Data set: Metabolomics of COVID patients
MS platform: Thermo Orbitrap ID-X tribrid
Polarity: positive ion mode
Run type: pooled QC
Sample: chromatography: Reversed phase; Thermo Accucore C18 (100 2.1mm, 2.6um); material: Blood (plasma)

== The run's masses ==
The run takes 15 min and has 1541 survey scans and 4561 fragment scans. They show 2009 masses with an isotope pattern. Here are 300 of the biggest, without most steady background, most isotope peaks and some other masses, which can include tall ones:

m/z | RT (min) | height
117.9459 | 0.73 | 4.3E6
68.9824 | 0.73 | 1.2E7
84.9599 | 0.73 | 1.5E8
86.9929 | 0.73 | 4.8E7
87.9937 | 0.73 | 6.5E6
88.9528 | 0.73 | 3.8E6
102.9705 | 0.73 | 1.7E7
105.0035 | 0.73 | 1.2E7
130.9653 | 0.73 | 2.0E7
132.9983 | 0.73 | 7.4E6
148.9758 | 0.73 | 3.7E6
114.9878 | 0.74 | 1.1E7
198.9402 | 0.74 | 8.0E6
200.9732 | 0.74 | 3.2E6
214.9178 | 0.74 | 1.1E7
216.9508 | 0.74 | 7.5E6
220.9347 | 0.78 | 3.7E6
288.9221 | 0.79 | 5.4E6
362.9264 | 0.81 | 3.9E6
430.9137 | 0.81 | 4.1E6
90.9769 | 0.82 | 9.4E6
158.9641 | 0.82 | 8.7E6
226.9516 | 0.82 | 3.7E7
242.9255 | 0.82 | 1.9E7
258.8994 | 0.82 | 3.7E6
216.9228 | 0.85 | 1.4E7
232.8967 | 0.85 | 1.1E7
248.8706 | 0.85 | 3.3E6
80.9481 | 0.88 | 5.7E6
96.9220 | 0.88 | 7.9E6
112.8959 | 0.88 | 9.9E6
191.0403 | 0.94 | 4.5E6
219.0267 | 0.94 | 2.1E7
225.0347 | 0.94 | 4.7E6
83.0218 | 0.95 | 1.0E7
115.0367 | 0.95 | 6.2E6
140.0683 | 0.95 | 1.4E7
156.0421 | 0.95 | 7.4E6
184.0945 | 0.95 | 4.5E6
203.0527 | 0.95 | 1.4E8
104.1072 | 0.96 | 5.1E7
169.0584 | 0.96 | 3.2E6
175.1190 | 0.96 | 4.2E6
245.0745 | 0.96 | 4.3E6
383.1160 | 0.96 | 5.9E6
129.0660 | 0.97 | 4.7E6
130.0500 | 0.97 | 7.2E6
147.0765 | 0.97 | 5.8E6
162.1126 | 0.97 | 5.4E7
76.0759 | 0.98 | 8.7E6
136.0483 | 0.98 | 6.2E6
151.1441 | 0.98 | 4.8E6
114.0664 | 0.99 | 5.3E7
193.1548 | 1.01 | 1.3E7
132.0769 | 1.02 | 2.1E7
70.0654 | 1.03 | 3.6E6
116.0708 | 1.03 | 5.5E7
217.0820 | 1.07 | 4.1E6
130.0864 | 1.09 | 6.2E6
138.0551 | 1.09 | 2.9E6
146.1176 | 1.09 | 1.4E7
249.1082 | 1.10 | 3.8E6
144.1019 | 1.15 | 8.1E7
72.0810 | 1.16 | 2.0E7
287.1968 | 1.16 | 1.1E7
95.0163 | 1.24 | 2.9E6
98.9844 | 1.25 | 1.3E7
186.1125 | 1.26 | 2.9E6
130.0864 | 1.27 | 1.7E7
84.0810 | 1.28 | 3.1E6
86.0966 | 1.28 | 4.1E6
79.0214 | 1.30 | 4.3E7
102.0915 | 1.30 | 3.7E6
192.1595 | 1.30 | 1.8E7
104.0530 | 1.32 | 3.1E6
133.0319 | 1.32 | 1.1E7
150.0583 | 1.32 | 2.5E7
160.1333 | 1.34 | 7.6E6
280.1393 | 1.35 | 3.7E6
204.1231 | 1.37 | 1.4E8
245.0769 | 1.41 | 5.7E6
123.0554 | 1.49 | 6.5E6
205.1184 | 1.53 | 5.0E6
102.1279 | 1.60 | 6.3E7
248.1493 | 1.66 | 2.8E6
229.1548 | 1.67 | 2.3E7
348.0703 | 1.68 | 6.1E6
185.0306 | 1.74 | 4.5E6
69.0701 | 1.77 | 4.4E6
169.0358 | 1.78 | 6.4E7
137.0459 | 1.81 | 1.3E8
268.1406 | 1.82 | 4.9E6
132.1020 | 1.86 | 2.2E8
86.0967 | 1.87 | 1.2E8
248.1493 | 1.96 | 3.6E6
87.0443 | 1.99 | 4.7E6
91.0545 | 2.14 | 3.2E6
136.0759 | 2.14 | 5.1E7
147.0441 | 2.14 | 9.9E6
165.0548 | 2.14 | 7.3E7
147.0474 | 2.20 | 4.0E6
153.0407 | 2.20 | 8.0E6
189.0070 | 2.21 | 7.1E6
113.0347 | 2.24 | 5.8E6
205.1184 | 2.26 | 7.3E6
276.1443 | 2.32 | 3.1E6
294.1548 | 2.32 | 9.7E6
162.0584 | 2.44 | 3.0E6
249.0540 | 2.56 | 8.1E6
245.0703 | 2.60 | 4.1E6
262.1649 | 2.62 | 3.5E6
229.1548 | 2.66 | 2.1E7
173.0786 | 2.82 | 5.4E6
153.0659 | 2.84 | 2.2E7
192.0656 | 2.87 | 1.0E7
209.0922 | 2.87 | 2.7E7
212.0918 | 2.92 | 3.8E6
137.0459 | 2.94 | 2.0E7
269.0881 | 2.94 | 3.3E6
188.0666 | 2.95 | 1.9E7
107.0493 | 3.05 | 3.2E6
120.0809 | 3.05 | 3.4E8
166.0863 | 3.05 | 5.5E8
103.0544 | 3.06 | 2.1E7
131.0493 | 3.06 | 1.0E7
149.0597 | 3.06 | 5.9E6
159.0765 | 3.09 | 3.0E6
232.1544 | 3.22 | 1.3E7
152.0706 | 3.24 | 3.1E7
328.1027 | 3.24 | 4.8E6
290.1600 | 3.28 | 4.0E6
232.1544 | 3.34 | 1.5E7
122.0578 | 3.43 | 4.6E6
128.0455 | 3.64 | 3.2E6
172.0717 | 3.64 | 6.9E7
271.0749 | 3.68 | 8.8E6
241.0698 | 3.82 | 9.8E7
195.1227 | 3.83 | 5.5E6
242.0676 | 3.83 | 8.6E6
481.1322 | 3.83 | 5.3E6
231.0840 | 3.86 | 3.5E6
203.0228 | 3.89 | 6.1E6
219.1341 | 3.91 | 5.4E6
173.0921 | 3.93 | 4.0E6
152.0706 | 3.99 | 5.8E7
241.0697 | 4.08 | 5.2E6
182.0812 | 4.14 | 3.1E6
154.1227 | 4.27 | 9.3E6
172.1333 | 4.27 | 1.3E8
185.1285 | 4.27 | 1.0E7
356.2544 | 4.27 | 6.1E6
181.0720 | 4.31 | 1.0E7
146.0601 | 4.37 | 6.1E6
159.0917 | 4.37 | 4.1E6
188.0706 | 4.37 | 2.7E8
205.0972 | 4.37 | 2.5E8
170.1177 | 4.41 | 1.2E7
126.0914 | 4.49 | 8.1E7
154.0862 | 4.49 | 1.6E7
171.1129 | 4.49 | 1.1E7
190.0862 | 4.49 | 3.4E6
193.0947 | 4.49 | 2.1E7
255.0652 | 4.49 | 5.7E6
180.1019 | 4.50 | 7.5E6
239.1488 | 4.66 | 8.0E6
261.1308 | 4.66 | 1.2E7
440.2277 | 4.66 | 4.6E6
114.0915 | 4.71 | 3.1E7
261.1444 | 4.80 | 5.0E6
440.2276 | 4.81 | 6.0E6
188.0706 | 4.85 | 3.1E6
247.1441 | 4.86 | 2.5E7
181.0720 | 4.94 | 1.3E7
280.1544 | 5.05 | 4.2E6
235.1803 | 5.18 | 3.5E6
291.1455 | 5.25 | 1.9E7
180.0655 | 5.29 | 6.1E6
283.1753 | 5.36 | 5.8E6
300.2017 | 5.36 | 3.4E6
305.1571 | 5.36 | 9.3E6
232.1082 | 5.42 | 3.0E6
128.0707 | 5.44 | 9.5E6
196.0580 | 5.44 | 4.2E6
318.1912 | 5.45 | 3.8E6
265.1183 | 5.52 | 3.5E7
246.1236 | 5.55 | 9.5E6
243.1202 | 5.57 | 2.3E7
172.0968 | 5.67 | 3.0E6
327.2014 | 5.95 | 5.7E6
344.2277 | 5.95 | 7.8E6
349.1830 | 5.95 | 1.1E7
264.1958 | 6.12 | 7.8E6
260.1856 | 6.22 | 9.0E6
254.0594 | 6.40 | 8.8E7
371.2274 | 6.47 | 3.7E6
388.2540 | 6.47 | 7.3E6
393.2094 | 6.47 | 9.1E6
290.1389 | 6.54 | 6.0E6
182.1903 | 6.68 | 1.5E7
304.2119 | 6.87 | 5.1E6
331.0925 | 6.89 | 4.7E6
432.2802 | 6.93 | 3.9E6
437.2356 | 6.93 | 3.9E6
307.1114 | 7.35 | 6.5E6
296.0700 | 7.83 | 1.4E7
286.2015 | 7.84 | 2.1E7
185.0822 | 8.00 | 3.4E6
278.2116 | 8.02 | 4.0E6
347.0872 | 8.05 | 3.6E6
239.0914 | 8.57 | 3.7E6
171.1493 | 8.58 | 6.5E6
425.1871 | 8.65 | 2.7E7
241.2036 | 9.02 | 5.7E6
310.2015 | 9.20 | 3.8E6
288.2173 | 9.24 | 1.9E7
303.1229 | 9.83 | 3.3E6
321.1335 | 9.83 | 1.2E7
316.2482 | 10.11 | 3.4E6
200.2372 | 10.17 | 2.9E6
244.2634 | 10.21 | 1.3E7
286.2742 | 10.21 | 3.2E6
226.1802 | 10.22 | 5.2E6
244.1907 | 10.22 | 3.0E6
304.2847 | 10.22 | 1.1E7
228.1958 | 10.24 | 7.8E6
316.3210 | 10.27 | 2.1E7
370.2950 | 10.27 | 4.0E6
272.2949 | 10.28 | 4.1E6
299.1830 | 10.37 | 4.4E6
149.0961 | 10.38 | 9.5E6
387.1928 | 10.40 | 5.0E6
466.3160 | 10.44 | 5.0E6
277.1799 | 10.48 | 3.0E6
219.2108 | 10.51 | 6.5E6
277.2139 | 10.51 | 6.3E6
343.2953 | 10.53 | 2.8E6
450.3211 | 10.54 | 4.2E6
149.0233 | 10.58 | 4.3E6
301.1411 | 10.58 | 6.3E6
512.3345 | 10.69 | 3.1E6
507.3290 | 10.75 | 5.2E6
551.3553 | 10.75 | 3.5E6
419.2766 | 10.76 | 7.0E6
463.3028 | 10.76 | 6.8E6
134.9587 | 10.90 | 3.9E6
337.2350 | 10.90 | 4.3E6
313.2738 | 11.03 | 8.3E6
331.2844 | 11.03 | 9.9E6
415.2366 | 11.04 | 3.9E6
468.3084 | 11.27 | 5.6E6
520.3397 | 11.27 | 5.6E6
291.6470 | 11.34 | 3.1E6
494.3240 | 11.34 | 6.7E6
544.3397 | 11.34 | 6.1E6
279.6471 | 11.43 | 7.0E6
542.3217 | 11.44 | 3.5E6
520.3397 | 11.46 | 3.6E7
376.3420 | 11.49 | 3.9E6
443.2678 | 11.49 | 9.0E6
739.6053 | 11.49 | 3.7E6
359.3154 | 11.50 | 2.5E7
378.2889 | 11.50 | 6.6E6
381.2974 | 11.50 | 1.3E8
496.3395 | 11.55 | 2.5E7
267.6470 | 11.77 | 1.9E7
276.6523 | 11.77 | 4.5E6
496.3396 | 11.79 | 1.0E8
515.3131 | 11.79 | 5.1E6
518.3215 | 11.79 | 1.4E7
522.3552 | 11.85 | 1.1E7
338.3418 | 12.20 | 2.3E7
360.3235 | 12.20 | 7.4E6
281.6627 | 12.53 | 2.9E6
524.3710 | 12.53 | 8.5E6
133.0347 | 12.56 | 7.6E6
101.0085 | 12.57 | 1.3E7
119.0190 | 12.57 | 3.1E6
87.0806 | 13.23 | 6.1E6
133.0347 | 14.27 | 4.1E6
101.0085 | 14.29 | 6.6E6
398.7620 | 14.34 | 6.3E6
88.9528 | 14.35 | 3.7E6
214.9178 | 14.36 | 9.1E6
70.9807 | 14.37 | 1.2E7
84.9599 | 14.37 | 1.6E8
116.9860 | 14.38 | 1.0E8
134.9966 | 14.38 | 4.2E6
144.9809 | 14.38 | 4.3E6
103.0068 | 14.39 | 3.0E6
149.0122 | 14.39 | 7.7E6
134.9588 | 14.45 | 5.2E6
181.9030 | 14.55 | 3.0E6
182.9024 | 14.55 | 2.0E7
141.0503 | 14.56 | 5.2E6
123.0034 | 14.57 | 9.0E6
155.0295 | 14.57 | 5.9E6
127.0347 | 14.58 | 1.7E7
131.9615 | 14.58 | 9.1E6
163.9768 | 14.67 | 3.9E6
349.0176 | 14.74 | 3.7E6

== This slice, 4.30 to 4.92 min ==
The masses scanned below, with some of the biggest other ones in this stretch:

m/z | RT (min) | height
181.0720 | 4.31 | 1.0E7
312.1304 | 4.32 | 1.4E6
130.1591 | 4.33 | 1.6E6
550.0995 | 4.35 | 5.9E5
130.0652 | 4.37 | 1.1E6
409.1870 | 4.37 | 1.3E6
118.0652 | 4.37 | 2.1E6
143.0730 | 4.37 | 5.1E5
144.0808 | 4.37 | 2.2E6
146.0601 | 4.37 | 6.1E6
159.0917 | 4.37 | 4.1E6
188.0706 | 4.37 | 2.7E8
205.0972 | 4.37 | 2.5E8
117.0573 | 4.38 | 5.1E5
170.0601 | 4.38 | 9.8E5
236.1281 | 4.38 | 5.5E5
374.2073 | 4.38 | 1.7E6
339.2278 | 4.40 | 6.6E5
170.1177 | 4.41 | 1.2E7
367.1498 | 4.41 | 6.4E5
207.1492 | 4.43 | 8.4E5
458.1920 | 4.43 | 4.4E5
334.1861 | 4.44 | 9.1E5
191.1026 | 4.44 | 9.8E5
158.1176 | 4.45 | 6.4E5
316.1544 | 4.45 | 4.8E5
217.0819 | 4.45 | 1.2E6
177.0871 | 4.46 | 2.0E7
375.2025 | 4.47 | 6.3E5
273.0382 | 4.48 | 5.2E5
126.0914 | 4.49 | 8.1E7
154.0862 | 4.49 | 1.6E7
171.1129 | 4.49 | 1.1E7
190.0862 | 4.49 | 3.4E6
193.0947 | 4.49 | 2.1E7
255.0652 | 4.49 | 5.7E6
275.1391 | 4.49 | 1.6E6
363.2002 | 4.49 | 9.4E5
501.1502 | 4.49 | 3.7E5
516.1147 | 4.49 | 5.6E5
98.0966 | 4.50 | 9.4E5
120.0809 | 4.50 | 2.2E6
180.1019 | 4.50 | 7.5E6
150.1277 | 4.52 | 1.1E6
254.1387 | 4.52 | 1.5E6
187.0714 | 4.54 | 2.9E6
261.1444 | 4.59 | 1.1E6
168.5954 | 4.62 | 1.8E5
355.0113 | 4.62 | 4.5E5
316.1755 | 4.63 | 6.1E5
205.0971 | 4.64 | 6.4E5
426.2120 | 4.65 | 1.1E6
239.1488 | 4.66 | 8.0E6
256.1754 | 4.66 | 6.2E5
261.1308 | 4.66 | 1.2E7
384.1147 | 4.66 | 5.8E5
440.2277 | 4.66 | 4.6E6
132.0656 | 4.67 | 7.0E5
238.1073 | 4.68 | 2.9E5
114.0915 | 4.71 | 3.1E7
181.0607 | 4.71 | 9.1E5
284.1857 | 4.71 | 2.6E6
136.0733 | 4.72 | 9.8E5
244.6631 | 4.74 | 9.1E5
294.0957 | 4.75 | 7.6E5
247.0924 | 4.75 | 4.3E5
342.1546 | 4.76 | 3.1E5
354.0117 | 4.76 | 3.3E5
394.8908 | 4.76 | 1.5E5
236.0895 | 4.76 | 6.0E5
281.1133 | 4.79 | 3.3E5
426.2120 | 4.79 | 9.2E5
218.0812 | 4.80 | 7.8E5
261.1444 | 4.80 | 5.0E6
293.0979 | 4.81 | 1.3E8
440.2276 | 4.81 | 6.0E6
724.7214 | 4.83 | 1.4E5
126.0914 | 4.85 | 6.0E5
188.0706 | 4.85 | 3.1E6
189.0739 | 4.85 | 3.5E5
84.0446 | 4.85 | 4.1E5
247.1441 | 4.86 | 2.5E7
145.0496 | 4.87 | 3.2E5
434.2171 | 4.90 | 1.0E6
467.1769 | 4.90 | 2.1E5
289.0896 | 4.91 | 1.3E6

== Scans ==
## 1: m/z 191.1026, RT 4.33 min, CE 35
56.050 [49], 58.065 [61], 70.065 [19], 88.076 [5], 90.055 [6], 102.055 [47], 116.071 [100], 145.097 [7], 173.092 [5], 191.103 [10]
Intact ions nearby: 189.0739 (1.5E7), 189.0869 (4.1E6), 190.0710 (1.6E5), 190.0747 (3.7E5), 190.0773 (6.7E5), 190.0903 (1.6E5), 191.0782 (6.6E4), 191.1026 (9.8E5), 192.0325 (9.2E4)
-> Ion C7H15N2O4+, likely [M+H]+ of C7H14N2O4; structure open. Class: Carboxylic acids and derivatives.
Fragment ions: 56.050 C3H6N+ | 58.065 C3H8N+ | 70.065 C4H8N+ | 88.076 C4H10NO+ | 90.055 C3H8NO2+ | 102.055 C4H8NO2+ (loss of C3H7NO2) | 116.071 C5H10NO2+ (loss of C2H5NO2) | 145.097 C6H13N2O2+ (loss of CH2O2) | 173.092 C7H13N2O3+ (loss of H2O) | 191.103 precursor
Candidates for C7H14N2O4 [M+H]+, with the chance of each: 2-[2-[carboxymethyl(methyl)amino]ethylamino]acetic acid, CN(CCNCC(=O)O)CC(=O)O (in silico), p=0.11 | CC(NCCNCC(=O)O)C(=O)O (in silico), p=0.06 | not listed, p=0.83

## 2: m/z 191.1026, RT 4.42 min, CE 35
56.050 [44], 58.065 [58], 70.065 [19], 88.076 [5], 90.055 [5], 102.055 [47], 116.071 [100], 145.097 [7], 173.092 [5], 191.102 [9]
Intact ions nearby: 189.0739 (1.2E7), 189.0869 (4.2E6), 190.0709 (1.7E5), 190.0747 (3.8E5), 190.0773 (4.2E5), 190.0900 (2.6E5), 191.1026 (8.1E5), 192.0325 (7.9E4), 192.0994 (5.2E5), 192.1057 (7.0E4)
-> Ion C7H15N2O4+, likely [M+H]+ of C7H14N2O4; structure open. Class: Carboxylic acids and derivatives.
Fragment ions: 56.050 C3H6N+ | 58.065 C3H8N+ | 70.065 C4H8N+ | 88.076 C4H10NO+ | 90.055 C3H8NO2+ | 102.055 C4H8NO2+ (loss of C3H7NO2) | 116.071 C5H10NO2+ (loss of C2H5NO2) | 145.097 C6H13N2O2+ (loss of CH2O2) | 173.092 C7H13N2O3+ (loss of H2O) | 191.102 precursor
Candidates for C7H14N2O4 [M+H]+, with the chance of each: 2-[2-[carboxymethyl(methyl)amino]ethylamino]acetic acid, CN(CCNCC(=O)O)CC(=O)O (in silico), p=0.11 | CC(NCCNCC(=O)O)C(=O)O (in silico), p=0.06 | not listed, p=0.83

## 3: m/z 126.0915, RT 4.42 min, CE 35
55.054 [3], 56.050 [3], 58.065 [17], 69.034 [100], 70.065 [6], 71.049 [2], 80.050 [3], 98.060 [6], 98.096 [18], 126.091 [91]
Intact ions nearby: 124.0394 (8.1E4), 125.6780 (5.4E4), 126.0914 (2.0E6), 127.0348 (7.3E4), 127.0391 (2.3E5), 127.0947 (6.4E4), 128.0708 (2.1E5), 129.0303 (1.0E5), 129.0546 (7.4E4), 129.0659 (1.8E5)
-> Composition C7H12NO+; not identified further. Possibly formed in the source.
Fragment ions: 58.065 C3H8N+ (loss of C4H4O) | 69.034 C4H5O+ (loss of C3H7N) | 70.065 C4H8N+ (loss of C3H4O) | 98.060 C5H8NO+ (loss of C2H4) | 98.096 C6H12N+ (loss of CO) | 126.091 precursor

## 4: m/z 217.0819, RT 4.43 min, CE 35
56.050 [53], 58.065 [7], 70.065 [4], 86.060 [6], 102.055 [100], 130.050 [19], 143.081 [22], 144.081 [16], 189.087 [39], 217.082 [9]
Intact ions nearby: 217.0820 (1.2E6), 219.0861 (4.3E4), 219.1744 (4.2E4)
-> Ion C8H13N2O5+, likely [M+H]+ of C8H12N2O5; structure open. Class: Carboxylic acids and derivatives.
Fragment ions: 56.050 C3H6N+ | 58.065 C3H8N+ | 70.065 C4H8N+ | 86.060 C4H8NO+ | 102.055 C4H8NO2+ | 130.050 C5H8NO3+ (loss of C3H5NO2) | 143.081 C6H11N2O2+ (loss of C2H2O3) | 189.087 C7H13N2O4+ (loss of CO) | 217.082 precursor
Candidates, with the chance of each: 2-[4-(carboxymethyl)-3-oxopiperazin-1-yl]acetic acid, O=C(O)CN1CCN(CC(=O)O)C(=O)C1 as [M+H]+, p=0.29 | Ethylenediaminetriacetic acid, O=C(O)CNCCN(CC(=O)O)CC(=O)O as [M+H-H2O]+, p=0.18 | not listed, p=0.53

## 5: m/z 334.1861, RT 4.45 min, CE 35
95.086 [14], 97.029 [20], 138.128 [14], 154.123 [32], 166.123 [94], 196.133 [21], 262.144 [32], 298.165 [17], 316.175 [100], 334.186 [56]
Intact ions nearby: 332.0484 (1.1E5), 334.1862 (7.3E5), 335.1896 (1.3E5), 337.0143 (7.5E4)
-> Ion C15H28NO7+, likely [M+H]+ of C15H27NO7; structure open.
Fragment ions: 95.086 C7H11+ | 97.029 C5H5O2+ | 138.128 C9H16N+ | 154.123 C9H16NO+ | 166.123 C10H16NO+ | 196.133 C11H18NO2+ | 262.144 C15H20NO3+ | 298.165 C15H24NO5+ (loss of 2 H2O) | 316.175 C15H26NO6+ (loss of H2O) | 334.186 precursor
Candidates for C15H27NO7 [M+H]+, with the chance of each: O=C(O)CC1(CNCC(=O)C(O)C(O)C(O)CO)CCCCC1 (in silico), p=0.11 | not listed, p=0.89

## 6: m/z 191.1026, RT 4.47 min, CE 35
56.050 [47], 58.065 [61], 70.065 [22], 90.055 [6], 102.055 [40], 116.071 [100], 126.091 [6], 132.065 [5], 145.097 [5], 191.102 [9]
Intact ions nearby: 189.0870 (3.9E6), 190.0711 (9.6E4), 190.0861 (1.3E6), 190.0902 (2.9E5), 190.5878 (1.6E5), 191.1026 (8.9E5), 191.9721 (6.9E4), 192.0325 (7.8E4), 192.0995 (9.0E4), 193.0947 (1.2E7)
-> Ion C7H15N2O4+, likely [M+H]+ of C7H14N2O4; structure open. Class: Carboxylic acids and derivatives.
Fragment ions: 56.050 C3H6N+ | 58.065 C3H8N+ | 70.065 C4H8N+ | 90.055 C3H8NO2+ | 102.055 C4H8NO2+ (loss of C3H7NO2) | 116.071 C5H10NO2+ (loss of C2H5NO2) | 132.065 C5H10NO3+ (loss of C2H5NO) | 145.097 C6H13N2O2+ (loss of CH2O2) | 191.102 precursor
Candidates for C7H14N2O4 [M+H]+, with the chance of each: 2-[2-[carboxymethyl(methyl)amino]ethylamino]acetic acid, CN(CCNCC(=O)O)CC(=O)O (in silico), p=0.11 | CC(NCCNCC(=O)O)C(=O)O (in silico), p=0.06 | not listed, p=0.83

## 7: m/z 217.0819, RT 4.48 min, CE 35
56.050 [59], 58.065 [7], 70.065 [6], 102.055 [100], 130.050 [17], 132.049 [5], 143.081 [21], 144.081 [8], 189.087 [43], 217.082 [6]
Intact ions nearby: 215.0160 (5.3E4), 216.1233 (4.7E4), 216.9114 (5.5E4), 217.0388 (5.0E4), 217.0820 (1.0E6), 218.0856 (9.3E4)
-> Ion C8H13N2O5+, likely [M+H]+ of C8H12N2O5; structure open. Class: Carboxylic acids and derivatives.
Fragment ions: 56.050 C3H6N+ | 58.065 C3H8N+ | 70.065 C4H8N+ | 102.055 C4H8NO2+ | 130.050 C5H8NO3+ (loss of C3H5NO2) | 143.081 C6H11N2O2+ (loss of C2H2O3) | 189.087 C7H13N2O4+ (loss of CO) | 217.082 precursor
Candidates, with the chance of each: 2-[4-(carboxymethyl)-3-oxopiperazin-1-yl]acetic acid, O=C(O)CN1CCN(CC(=O)O)C(=O)C1 as [M+H]+, p=0.29 | Ethylenediaminetriacetic acid, O=C(O)CNCCN(CC(=O)O)CC(=O)O as [M+H-H2O]+, p=0.18 | not listed, p=0.53

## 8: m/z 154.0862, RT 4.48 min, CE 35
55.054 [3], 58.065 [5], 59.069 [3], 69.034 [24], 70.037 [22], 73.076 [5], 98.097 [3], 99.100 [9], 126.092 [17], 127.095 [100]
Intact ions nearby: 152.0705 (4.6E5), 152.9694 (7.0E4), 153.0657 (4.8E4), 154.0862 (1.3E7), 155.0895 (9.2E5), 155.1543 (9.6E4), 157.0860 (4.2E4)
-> Composition C8H12NO2+; not identified further. Much of the strong signal is not assigned to this ion.

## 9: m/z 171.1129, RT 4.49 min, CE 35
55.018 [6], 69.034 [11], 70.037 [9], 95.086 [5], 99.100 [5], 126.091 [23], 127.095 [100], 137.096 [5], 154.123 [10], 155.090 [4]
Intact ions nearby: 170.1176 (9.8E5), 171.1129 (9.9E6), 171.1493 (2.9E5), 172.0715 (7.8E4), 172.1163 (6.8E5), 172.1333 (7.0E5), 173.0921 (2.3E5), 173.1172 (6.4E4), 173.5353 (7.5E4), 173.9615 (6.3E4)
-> Composition C8H15N2O2+; not identified further. Much of the strong signal is not assigned to this ion.

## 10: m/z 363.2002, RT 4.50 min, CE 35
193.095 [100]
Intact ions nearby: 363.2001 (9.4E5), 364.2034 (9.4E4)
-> Comes out with scan 9, and together they fit one molecule, C8H14N2O2, as [M+H]+ there and [2M+Na]+ here. Likely Levetiracetam, CCC(C(N)=O)N1CCCC1=O (C8H14N2O2, [2M+Na]+). Class: Carboxylic acids and derivatives. Another ion of the same compound would help confirm this.
Fragment ions: 193.095 C8H14N2NaO2+

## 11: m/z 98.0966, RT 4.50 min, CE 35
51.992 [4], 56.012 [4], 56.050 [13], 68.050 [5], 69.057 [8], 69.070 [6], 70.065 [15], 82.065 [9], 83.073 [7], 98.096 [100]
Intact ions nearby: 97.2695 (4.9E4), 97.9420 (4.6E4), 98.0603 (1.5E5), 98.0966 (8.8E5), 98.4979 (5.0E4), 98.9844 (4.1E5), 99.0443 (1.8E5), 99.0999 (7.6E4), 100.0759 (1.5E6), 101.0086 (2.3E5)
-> Comes out with scan 3, which has this ion among its fragments, so it may be a piece formed before the scan. Without that clue: Composition C6H12N+; not identified further.
Fragment ions: 56.050 C3H6N+ (loss of C3H6) | 68.050 C4H6N+ (loss of C2H6) | 69.070 C5H9+ (loss of CH3N) | 70.065 C4H8N+ (loss of C2H4) | 82.065 C5H8N+ (loss of CH4) | 98.096 precursor

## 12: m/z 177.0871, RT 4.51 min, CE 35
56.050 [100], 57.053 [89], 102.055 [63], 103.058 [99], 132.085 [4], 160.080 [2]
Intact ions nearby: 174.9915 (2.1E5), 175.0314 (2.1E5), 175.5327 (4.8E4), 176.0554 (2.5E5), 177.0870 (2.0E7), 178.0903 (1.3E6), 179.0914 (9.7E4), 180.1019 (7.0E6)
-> Likely Ethylenediaminediacetic acid, O=C(O)CNCCNCC(=O)O (C6H12N2O4, [M+H]+). Much of the strong signal is not assigned to this ion.

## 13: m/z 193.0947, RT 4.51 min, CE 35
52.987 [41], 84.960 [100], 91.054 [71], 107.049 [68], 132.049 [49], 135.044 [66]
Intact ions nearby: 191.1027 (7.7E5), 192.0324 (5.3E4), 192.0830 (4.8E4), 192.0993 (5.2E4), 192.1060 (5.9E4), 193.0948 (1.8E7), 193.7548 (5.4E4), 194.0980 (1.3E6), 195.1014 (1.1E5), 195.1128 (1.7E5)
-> Elutes with scan 10, and together they fit one molecule, C8H14N2O2, as [2M+Na]+ there and [M+Na]+ here. That would make the ion C8H14N2NaO2+.

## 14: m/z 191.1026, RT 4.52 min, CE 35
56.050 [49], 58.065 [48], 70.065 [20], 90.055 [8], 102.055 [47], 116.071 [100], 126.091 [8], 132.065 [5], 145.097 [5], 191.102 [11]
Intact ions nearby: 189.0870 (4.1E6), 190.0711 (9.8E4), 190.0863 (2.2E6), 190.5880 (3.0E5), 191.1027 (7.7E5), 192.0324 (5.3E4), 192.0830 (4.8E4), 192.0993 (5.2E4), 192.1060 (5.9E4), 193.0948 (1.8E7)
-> Ion C7H15N2O4+, likely [M+H]+ of C7H14N2O4; structure open. Class: Carboxylic acids and derivatives.
Fragment ions: 56.050 C3H6N+ | 58.065 C3H8N+ | 70.065 C4H8N+ | 90.055 C3H8NO2+ | 102.055 C4H8NO2+ (loss of C3H7NO2) | 116.071 C5H10NO2+ (loss of C2H5NO2) | 132.065 C5H10NO3+ (loss of C2H5NO) | 145.097 C6H13N2O2+ (loss of CH2O2) | 191.102 precursor
Candidates for C7H14N2O4 [M+H]+, with the chance of each: 2-[2-[carboxymethyl(methyl)amino]ethylamino]acetic acid, CN(CCNCC(=O)O)CC(=O)O (in silico), p=0.11 | CC(NCCNCC(=O)O)C(=O)O (in silico), p=0.06 | not listed, p=0.83

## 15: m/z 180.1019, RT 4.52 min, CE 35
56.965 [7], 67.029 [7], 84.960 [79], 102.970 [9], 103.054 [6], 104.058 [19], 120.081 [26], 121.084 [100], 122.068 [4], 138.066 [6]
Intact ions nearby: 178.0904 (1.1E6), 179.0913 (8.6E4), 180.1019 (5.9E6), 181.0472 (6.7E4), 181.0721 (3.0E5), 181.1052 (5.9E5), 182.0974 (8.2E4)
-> Ion formula probably C10H14NO2+. Much of the strong signal is not assigned to this ion.

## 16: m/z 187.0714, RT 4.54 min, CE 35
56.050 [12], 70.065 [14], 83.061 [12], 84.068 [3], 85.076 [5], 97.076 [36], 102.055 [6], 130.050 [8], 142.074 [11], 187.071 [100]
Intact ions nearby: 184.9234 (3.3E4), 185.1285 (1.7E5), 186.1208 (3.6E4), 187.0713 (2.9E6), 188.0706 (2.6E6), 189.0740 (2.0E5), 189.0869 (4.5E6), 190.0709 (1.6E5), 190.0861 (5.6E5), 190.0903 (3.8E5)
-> Composition C7H11N2O4+; not identified further. Class: Carboxylic acids and derivatives.
Fragment ions: 56.050 C3H6N+ | 70.065 C4H8N+ | 83.061 C4H7N2+ | 85.076 C4H9N2+ | 97.076 C5H9N2+ (loss of C2H2O4) | 102.055 C4H8NO2+ (loss of C3H3NO2) | 130.050 C5H8NO3+ (loss of C2H3NO) | 187.071 precursor

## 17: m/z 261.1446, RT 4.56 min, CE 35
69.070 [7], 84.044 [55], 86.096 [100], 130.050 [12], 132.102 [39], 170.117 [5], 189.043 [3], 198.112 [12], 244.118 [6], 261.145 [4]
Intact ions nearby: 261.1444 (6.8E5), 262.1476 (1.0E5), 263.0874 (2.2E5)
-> Neutral formula C11H20N2O5 ([M+H]+); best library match gamma-Glutamylleucine, SMILES CC(C)CC(N=C(O)CCC(N)C(=O)O)C(=O)O. Regioisomers cannot be ruled out by MS2. (Organic acids and derivatives / Carboxylic acids and derivatives).
Fragment ions: 84.044 C4H6NO+ | 86.096 C5H12N+ | 130.050 C5H8NO3+ | 132.102 C6H14NO2+ | 170.117 C9H16NO2+ (loss of C2H5NO3) | 198.112 C10H16NO3+ (loss of CH5NO2) | 244.118 C11H18NO5+ (loss of NH3) | 261.145 precursor

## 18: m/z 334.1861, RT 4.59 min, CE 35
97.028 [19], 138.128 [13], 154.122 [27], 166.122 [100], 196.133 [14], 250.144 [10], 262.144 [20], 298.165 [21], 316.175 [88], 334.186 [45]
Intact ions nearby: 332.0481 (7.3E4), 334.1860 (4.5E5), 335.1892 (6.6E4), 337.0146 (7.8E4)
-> Ion C15H28NO7+, likely [M+H]+ of C15H27NO7; structure open.
Fragment ions: 97.028 C5H5O2+ | 138.128 C9H16N+ | 154.122 C9H16NO+ | 166.122 C10H16NO+ | 196.133 C11H18NO2+ | 250.144 C14H20NO3+ | 262.144 C15H20NO3+ | 298.165 C15H24NO5+ (loss of 2 H2O) | 316.175 C15H26NO6+ (loss of H2O) | 334.186 precursor
Candidates for C15H27NO7 [M+H]+, with the chance of each: O=C(O)CC1(CNCC(=O)C(O)C(O)C(O)CO)CCCCC1 (in silico), p=0.11 | not listed, p=0.89

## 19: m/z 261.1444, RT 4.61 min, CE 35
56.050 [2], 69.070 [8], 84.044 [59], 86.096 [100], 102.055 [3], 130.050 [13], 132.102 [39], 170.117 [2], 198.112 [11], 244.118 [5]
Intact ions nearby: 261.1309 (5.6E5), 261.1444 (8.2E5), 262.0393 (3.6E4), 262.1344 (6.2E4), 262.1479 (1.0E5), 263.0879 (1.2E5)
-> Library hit: gamma-Glutamylleucine; C11H20N2O5; [M+H]+; CC(C)CC(N=C(O)CCC(N)C(=O)O)C(=O)O. A positional isomer or stereoisomer could give the same spectrum. Class: Carboxylic acids and derivatives.
Fragment ions: 56.050 C3H6N+ | 84.044 C4H6NO+ | 86.096 C5H12N+ | 102.055 C4H8NO2+ | 130.050 C5H8NO3+ | 132.102 C6H14NO2+ | 170.117 C9H16NO2+ (loss of C2H5NO3) | 198.112 C10H16NO3+ (loss of CH5NO2) | 244.118 C11H18NO5+ (loss of NH3)

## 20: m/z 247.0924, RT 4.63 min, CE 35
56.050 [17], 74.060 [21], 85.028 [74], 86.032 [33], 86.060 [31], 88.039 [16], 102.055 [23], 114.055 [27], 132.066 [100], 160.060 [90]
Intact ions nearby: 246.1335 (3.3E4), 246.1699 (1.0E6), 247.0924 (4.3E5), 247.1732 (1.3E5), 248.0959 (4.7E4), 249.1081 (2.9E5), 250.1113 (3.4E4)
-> Composition C9H15N2O6+; not identified further. Class: Carboxylic acids and derivatives.
Fragment ions: 56.050 C3H6N+ | 74.060 C3H8NO+ | 85.028 C4H5O2+ | 86.060 C4H8NO+ | 88.039 C3H6NO2+ | 102.055 C4H8NO2+ | 114.055 C5H8NO2+ | 132.066 C5H10NO3+ | 160.060 C6H10NO4+ (loss of C3H5NO2)
Candidates, with the chance of each: O=C(O)CN(CO)CCN(CC(=O)O)CC(=O)O as [M+H-H2O]+, p=0.17 | C=[N+](CCN(CC(=O)O)CC(=O)O)CC(=O)O as [M]+, p=0.06 | not listed, p=0.77

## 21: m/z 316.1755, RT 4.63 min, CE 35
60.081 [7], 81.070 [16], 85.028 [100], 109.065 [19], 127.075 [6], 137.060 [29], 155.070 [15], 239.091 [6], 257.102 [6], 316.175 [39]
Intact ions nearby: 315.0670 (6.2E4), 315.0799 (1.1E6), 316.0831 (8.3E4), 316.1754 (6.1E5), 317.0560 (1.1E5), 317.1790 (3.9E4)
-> CAR 8:2;O2, C15H25NO6, [M+H]+; acylcarnitine by its class-specific fragments.
Fragment ions: 60.081 C3H10N+ | 81.070 C6H9+ | 85.028 C4H5O2+ | 109.065 C7H9O+ | 127.075 C7H11O2+ | 137.060 C8H9O2+ | 155.070 C8H11O3+ | 239.091 C12H15O5+ | 257.102 C12H17O6+ (loss of C3H9N) | 316.175 precursor

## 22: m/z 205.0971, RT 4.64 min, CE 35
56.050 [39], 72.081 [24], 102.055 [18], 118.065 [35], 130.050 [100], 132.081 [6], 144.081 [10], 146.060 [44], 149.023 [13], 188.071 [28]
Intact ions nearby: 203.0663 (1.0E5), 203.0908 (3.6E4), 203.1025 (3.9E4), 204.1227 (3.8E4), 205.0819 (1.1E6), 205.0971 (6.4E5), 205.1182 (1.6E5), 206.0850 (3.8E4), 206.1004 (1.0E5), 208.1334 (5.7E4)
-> Composition C11H13N2O2+; not identified further. The spectrum may be mixed.
Fragment ions: 56.050 C3H6N+ | 102.055 C4H8NO2+ | 118.065 C8H8N+ (loss of C3H5NO2) | 132.081 C9H10N+ (loss of C2H3NO2) | 144.081 C10H10N+ (loss of CH3NO2) | 146.060 C9H8NO+ (loss of C2H5NO) | 188.071 C11H10NO2+ (loss of NH3)

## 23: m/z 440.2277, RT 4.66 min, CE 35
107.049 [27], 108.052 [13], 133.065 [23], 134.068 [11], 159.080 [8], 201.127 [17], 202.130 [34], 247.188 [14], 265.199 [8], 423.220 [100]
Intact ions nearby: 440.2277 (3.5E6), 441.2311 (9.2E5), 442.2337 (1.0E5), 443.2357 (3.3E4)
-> Composition C22H34NO8+; not identified further. This scan alone may not settle the call. Much of the strong signal is not assigned to this ion.

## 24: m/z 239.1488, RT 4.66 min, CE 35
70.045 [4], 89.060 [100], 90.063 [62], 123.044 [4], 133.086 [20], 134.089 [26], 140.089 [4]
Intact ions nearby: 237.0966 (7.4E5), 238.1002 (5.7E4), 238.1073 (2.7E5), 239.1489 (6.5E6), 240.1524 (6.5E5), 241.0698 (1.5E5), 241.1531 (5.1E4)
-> [M+H]+ of C10H22O6; best candidate, uncertain: pentaethylene glycol, OCCOCCOCCOCCOCCO.
Fragment ions: 89.060 C4H9O2+ | 123.044 C7H7O2+ | 133.086 C6H13O3+
Candidates for C10H22O6 [M+H]+, with the chance of each: pentaethylene glycol, OCCOCCOCCOCCOCCO, p=0.51 | not listed, p=0.49

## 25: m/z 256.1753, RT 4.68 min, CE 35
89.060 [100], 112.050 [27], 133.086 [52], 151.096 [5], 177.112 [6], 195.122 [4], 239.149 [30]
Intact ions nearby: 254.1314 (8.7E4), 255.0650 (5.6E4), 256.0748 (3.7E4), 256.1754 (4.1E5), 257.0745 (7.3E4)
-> Elutes with scan 24, and together they fit one molecule, C10H22O6, as [M+H]+ there and [M+NH4]+ here. pentaethylene glycol, OCCOCCOCCOCCOCCO; C10H22O6, [M+NH4]+. No standard was run. Class: Organooxygen compounds.
Fragment ions: 89.060 C4H9O2+ (*CCOCCO) | 133.086 C6H13O3+ (*CCOCCOCCO) | 151.096 C6H15O4+ (*OCCOCCOCCO) | 177.112 C8H17O4+ (*CCOCCOCCOCCO) | 239.149 C10H23O6+ (loss of NH3)
Candidates for C10H22O6 [M+NH4]+, with the chance of each: pentaethylene glycol, OCCOCCOCCOCCOCCO, p=0.90 | not listed, p=0.10

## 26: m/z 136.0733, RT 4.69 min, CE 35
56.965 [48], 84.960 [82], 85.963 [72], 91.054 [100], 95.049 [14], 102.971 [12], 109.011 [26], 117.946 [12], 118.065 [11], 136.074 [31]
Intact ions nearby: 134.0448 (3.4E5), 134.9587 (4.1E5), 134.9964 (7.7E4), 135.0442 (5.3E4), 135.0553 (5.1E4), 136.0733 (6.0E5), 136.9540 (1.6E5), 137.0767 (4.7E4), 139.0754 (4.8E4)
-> Composition C6H11NNaO+; not identified further. Another ion of the same compound would help confirm this. Much of the strong signal is not assigned to this ion.

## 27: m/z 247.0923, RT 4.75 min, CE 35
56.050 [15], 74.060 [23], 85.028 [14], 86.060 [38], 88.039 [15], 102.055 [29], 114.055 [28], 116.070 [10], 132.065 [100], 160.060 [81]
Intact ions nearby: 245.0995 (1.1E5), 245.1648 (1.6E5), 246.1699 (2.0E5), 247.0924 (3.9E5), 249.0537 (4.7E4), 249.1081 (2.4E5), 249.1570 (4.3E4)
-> Composition C9H15N2O6+; not identified further. Class: Carboxylic acids and derivatives.
Fragment ions: 56.050 C3H6N+ | 74.060 C3H8NO+ | 85.028 C4H5O2+ | 86.060 C4H8NO+ | 88.039 C3H6NO2+ | 102.055 C4H8NO2+ | 114.055 C5H8NO2+ | 116.070 C5H10NO2+ | 132.065 C5H10NO3+ | 160.060 C6H10NO4+ (loss of C3H5NO2)
Candidates, with the chance of each: O=C(O)CN(CO)CCN(CC(=O)O)CC(=O)O as [M+H-H2O]+, p=0.17 | C=[N+](CCN(CC(=O)O)CC(=O)O)CC(=O)O as [M]+, p=0.06 | not listed, p=0.77

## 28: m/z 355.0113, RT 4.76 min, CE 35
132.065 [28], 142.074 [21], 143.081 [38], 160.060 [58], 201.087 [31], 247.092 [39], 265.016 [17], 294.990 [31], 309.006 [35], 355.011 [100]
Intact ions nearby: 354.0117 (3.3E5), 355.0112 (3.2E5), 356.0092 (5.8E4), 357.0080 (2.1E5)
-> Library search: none. No formula scored well. Mass differences fit CH2O2 to 309.006, C2H4O2 to 294.990. By mass alone: 143.081 C6H11N2O2+, 132.065 C5H10NO3+.

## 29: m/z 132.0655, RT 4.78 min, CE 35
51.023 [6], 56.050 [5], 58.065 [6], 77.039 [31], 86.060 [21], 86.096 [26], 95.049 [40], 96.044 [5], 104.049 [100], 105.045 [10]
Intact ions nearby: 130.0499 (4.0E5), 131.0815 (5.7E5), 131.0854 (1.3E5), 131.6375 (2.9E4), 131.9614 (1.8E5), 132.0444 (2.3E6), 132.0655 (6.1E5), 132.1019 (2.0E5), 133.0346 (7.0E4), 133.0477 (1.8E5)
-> Composition C5H10NO3+; not identified further. This scan alone may not settle the call. Much of the strong signal is not assigned to this ion. The spectrum may be mixed.

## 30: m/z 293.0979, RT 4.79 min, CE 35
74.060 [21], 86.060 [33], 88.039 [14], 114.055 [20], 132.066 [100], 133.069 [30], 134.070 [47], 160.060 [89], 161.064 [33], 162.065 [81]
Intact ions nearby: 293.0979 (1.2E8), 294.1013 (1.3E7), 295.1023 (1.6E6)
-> Likely EDTA, O=C(O)CN(CCN(CC(=O)O)CC(=O)O)CC(=O)O (C10H16N2O8, [M+H]+). Class: Carboxylic acids and derivatives.
Fragment ions: 74.060 C3H8NO+ | 86.060 C4H8NO+ | 88.039 C3H6NO2+ | 114.055 C5H8NO2+ | 132.066 C5H10NO3+ | 160.060 C6H10NO4+ (*CCN(CC(=O)O)CC(=O)O)
Candidates for C10H16N2O8 [M+H]+, with the chance of each: EDTA, O=C(O)CN(CCN(CC(=O)O)CC(=O)O)CC(=O)O, p=0.77 | CC(N(CC(=O)O)CC(=O)O)N(CC(=O)O)CC(=O)O, p=0.03 | not listed, p=0.20

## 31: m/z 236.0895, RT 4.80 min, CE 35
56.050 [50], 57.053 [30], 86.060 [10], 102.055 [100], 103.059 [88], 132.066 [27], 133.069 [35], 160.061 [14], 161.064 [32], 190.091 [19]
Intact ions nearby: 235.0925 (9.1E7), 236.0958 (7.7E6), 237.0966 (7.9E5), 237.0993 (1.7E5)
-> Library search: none. No formula scored well. By mass alone: 160.061 C6H10NO4+, 132.066 C5H10NO3+, 102.055 C4H8NO2+, 86.060 C4H8NO+, 56.050 C3H6N+. The spectrum may be mixed.

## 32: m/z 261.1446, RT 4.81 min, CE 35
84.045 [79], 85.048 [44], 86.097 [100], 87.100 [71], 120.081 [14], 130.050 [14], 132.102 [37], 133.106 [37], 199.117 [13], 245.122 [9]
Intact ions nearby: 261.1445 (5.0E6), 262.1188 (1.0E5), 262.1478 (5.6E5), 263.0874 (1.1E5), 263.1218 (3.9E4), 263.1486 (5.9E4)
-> Likely gamma-Glutamylleucine, CC(C)CC(NC(=O)CCC(N)C(=O)O)C(=O)O or a close isomer (C11H20N2O5, [M+H]+). Class: Carboxylic acids and derivatives.
Fragment ions: 84.045 C4H6NO+ | 86.097 C5H12N+ | 120.081 C8H10N+ | 130.050 C5H8NO3+ | 132.102 C6H14NO2+
Candidates for C11H20N2O5 [M+H]+, with the chance of each: gamma-Glutamylleucine, CC(C)CC(NC(=O)CCC(N)C(=O)O)C(=O)O, p=0.31 | Glu-Leu, CC(C)CC(NC(=O)C(N)CCC(=O)O)C(=O)O, p=0.04 | gamma-Glu-Ile, CCC(C)C(NC(=O)CCC(N)C(=O)O)C(=O)O, p=0.04 | not listed, p=0.61

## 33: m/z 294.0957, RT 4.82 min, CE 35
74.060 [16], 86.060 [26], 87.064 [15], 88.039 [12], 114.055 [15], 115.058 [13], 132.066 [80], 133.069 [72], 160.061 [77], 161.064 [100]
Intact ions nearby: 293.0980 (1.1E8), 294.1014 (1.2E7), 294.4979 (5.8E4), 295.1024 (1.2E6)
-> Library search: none. No formula scored well. By mass alone: 160.061 C6H10NO4+, 132.066 C5H10NO3+, 114.055 C5H8NO2+, 88.039 C3H6NO2+, 86.060 C4H8NO+, 74.060 C3H8NO+. The spectrum may be mixed.

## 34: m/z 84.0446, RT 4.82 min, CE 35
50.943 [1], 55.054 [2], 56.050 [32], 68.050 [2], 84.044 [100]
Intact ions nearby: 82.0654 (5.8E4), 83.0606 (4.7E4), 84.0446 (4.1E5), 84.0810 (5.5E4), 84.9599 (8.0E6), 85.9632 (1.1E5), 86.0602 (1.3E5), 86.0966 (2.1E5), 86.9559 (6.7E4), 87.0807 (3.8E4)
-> Ion C4H6NO+, likely [M+H]+ of C4H5NO; structure open.
Fragment ions: 56.050 C3H6N+ (loss of CO) | 84.044 precursor

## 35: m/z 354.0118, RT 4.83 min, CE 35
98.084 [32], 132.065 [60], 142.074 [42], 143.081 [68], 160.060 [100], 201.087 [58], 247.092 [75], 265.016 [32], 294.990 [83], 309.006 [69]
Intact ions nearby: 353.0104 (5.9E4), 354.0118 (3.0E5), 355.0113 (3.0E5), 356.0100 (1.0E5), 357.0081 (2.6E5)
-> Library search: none. No formula scored well. By mass alone: 143.081 C6H11N2O2+, 132.065 C5H10NO3+.

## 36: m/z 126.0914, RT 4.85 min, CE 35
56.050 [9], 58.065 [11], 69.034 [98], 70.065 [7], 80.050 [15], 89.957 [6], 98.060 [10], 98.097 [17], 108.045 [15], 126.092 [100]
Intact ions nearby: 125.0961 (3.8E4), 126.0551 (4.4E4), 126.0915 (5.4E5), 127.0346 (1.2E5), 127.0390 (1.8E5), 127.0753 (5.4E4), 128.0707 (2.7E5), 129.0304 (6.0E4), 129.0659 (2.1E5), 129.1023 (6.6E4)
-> Composition C7H12NO+; not identified further.
Fragment ions: 56.050 C3H6N+ (loss of C4H6O) | 58.065 C3H8N+ (loss of C4H4O) | 69.034 C4H5O+ (loss of C3H7N) | 70.065 C4H8N+ (loss of C3H4O) | 80.050 C5H6N+ (loss of C2H6O) | 98.060 C5H8NO+ (loss of C2H4) | 98.097 C6H12N+ (loss of CO) | 126.092 precursor

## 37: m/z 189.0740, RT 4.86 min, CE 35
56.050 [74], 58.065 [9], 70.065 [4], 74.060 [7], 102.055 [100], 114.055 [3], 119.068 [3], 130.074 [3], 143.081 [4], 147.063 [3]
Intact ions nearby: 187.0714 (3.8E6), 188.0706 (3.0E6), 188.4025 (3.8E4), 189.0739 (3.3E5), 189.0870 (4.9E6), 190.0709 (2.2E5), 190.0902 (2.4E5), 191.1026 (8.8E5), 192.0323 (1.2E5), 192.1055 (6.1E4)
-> Ion formula probably C11H10NO2+. The selected precursor is its M+1 isotope peak. The spectrum may be mixed.

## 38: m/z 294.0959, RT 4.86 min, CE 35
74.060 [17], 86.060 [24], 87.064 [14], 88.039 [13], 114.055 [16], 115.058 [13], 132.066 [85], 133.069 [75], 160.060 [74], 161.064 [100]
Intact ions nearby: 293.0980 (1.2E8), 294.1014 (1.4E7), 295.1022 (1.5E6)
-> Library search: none. No formula scored well. By mass alone: 160.060 C6H10NO4+, 132.066 C5H10NO3+, 114.055 C5H8NO2+, 88.039 C3H6NO2+, 86.060 C4H8NO+, 74.060 C3H8NO+. The spectrum may be mixed.

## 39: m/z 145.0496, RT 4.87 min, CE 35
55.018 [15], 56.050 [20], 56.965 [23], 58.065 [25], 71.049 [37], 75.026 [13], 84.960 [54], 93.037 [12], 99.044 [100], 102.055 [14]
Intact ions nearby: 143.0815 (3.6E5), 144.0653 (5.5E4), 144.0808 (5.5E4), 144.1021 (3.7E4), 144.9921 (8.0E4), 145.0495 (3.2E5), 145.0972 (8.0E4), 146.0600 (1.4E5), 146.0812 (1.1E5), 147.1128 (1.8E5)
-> Composition C6H9O4+; not identified further.
Fragment ions: 55.018 C3H3O+ (loss of C3H6O3) | 71.049 C4H7O+ (loss of C2H2O3) | 99.044 C5H7O2+ (loss of CH2O2)

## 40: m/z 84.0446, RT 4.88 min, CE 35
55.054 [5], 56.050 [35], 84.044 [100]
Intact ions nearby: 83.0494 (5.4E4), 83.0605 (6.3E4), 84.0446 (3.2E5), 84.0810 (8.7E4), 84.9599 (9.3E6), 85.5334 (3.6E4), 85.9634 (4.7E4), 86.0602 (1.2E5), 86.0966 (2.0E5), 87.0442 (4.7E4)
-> Ion C4H6NO+, likely [M+H]+ of C4H5NO; structure open. This scan alone may not settle the call.
Fragment ions: 56.050 C3H6N+ (loss of CO) | 84.044 precursor

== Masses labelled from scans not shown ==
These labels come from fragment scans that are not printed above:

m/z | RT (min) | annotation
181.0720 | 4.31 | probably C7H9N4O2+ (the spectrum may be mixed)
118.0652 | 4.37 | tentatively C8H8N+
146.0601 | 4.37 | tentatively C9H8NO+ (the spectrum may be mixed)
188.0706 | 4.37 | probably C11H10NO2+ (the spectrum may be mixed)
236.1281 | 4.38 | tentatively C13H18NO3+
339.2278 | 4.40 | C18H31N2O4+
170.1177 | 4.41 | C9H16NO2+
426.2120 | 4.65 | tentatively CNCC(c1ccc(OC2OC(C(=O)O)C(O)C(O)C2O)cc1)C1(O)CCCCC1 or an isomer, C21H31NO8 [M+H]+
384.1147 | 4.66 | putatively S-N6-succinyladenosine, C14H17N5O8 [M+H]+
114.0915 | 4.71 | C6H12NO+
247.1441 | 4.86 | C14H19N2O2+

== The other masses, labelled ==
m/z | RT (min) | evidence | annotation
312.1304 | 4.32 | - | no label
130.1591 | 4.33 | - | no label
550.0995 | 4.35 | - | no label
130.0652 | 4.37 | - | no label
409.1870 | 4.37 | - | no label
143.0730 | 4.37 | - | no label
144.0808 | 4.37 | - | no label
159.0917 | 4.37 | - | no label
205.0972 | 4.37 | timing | probably [M+NH4]+ of the molecule that gives 188.0706 (C11H9NO2)
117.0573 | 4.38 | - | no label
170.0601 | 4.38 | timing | probably [M+H-H2O]+ of the molecule that gives 188.0706 (C11H9NO2)
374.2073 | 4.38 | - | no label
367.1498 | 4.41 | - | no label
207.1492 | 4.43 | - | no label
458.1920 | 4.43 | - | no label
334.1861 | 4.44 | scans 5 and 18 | probably C15H27NO7 [M+H]+
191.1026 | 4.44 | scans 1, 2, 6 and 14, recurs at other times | probably C7H14N2O4 [M+H]+ (perhaps background, or a peak's tail)
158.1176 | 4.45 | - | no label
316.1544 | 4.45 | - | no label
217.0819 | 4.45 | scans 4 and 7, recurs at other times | probably C8H12N2O5 [M+H]+ (perhaps background, or a peak's tail)
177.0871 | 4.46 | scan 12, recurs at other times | likely Ethylenediaminediacetic acid, C6H12N2O4 [M+H]+ (the spectrum may be mixed) (perhaps background, or a peak's tail)
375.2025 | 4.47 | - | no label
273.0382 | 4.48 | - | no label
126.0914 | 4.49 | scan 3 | C7H12NO+
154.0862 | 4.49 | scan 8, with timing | probably [M+H-NH3]+ of the molecule that gives 363.2002 (likely Levetiracetam)
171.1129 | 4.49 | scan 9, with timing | probably [M+H]+ of the molecule that gives 363.2002 (likely Levetiracetam)
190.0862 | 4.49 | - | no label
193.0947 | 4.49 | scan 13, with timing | probably [M+Na]+ of the molecule that gives 363.2002 (likely Levetiracetam)
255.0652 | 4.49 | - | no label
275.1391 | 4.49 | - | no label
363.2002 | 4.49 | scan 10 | likely Levetiracetam, C8H14N2O2 [2M+Na]+
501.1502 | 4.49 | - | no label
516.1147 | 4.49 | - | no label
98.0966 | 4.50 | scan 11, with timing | C6H12N+, probably an in-source fragment of the molecule that gives 126.0914 (C7H12NO+)
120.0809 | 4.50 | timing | probably an in-source fragment of the molecule that gives 180.1019 (tentatively C10H14NO2+)
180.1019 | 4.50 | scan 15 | tentatively C10H14NO2+ (the spectrum may be mixed)
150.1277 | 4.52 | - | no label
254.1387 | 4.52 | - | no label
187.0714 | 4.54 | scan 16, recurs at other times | C7H11N2O4+ (perhaps background, or a peak's tail)
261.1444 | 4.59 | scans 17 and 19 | putatively gamma-Glutamylleucine or an isomer, C11H20N2O5 [M+H]+
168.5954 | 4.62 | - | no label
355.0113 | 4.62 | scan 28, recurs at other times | no label (perhaps background, or a peak's tail)
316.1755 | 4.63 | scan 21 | CAR 8:2;O2, C15H25NO6 [M+H]+
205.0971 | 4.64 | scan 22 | C11H13N2O2+ (the spectrum may be mixed)
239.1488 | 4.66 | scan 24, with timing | probably [M+H]+ of the molecule that gives 256.1754 (pentaethylene glycol), usually a lab contaminant
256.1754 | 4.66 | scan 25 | pentaethylene glycol, C10H22O6 [M+NH4]+, usually a lab contaminant
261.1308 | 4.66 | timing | probably [M+Na]+ of the molecule that gives 256.1754 (pentaethylene glycol), usually a lab contaminant
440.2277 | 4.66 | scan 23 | probably C22H34NO8+ (the spectrum may be mixed)
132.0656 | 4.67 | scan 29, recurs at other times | probably C5H10NO3+ (the spectrum may be mixed) (perhaps background, or a peak's tail)
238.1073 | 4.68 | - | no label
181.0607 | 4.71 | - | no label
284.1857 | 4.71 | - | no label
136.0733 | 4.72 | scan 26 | probably C6H11NNaO+ (the spectrum may be mixed)
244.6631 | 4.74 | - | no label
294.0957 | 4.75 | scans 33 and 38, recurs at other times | no label (perhaps background, or a peak's tail)
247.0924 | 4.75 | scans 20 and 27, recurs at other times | C9H15N2O6+ (perhaps background, or a peak's tail)
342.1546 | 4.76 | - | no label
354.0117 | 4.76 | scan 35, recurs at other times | no label (perhaps background, or a peak's tail)
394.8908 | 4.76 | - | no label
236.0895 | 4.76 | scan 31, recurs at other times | no label (perhaps background, or a peak's tail)
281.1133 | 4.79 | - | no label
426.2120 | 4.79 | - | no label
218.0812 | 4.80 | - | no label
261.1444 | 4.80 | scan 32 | likely gamma-Glutamylleucine or an isomer, C11H20N2O5 [M+H]+
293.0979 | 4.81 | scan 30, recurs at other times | likely EDTA, C10H16N2O8 [M+H]+, usually a lab contaminant (perhaps background, or a peak's tail)
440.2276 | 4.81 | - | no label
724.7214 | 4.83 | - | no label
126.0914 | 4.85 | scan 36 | C7H12NO+
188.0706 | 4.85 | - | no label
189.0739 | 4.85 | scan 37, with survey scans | probably an isotope peak of 188.0706
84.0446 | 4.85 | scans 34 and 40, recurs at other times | probably C4H5NO [M+H]+ (perhaps background, or a peak's tail)
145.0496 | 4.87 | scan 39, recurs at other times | C6H9O4+ (perhaps background, or a peak's tail)
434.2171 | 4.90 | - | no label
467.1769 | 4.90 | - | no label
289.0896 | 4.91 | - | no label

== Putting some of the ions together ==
- At 4.37 min, 3 masses probably come from one molecule, C11H9NO2: 188.0706 [M+H]+, 205.0972 [M+NH4]+ and 170.0601 [M+H-H2O]+.
- At 4.49 min, 4 masses probably come from one molecule, likely Levetiracetam (C8H14N2O2): 363.2002 [2M+Na]+, 171.1129 [M+H]+, 193.0947 [M+Na]+ and 154.0862 [M+H-NH3]+.
- At 4.66 min, 3 masses probably come from one molecule, pentaethylene glycol (C10H22O6), usually a lab contaminant: 256.1754 [M+NH4]+, 239.1488 [M+H]+ and 261.1308 [M+Na]+.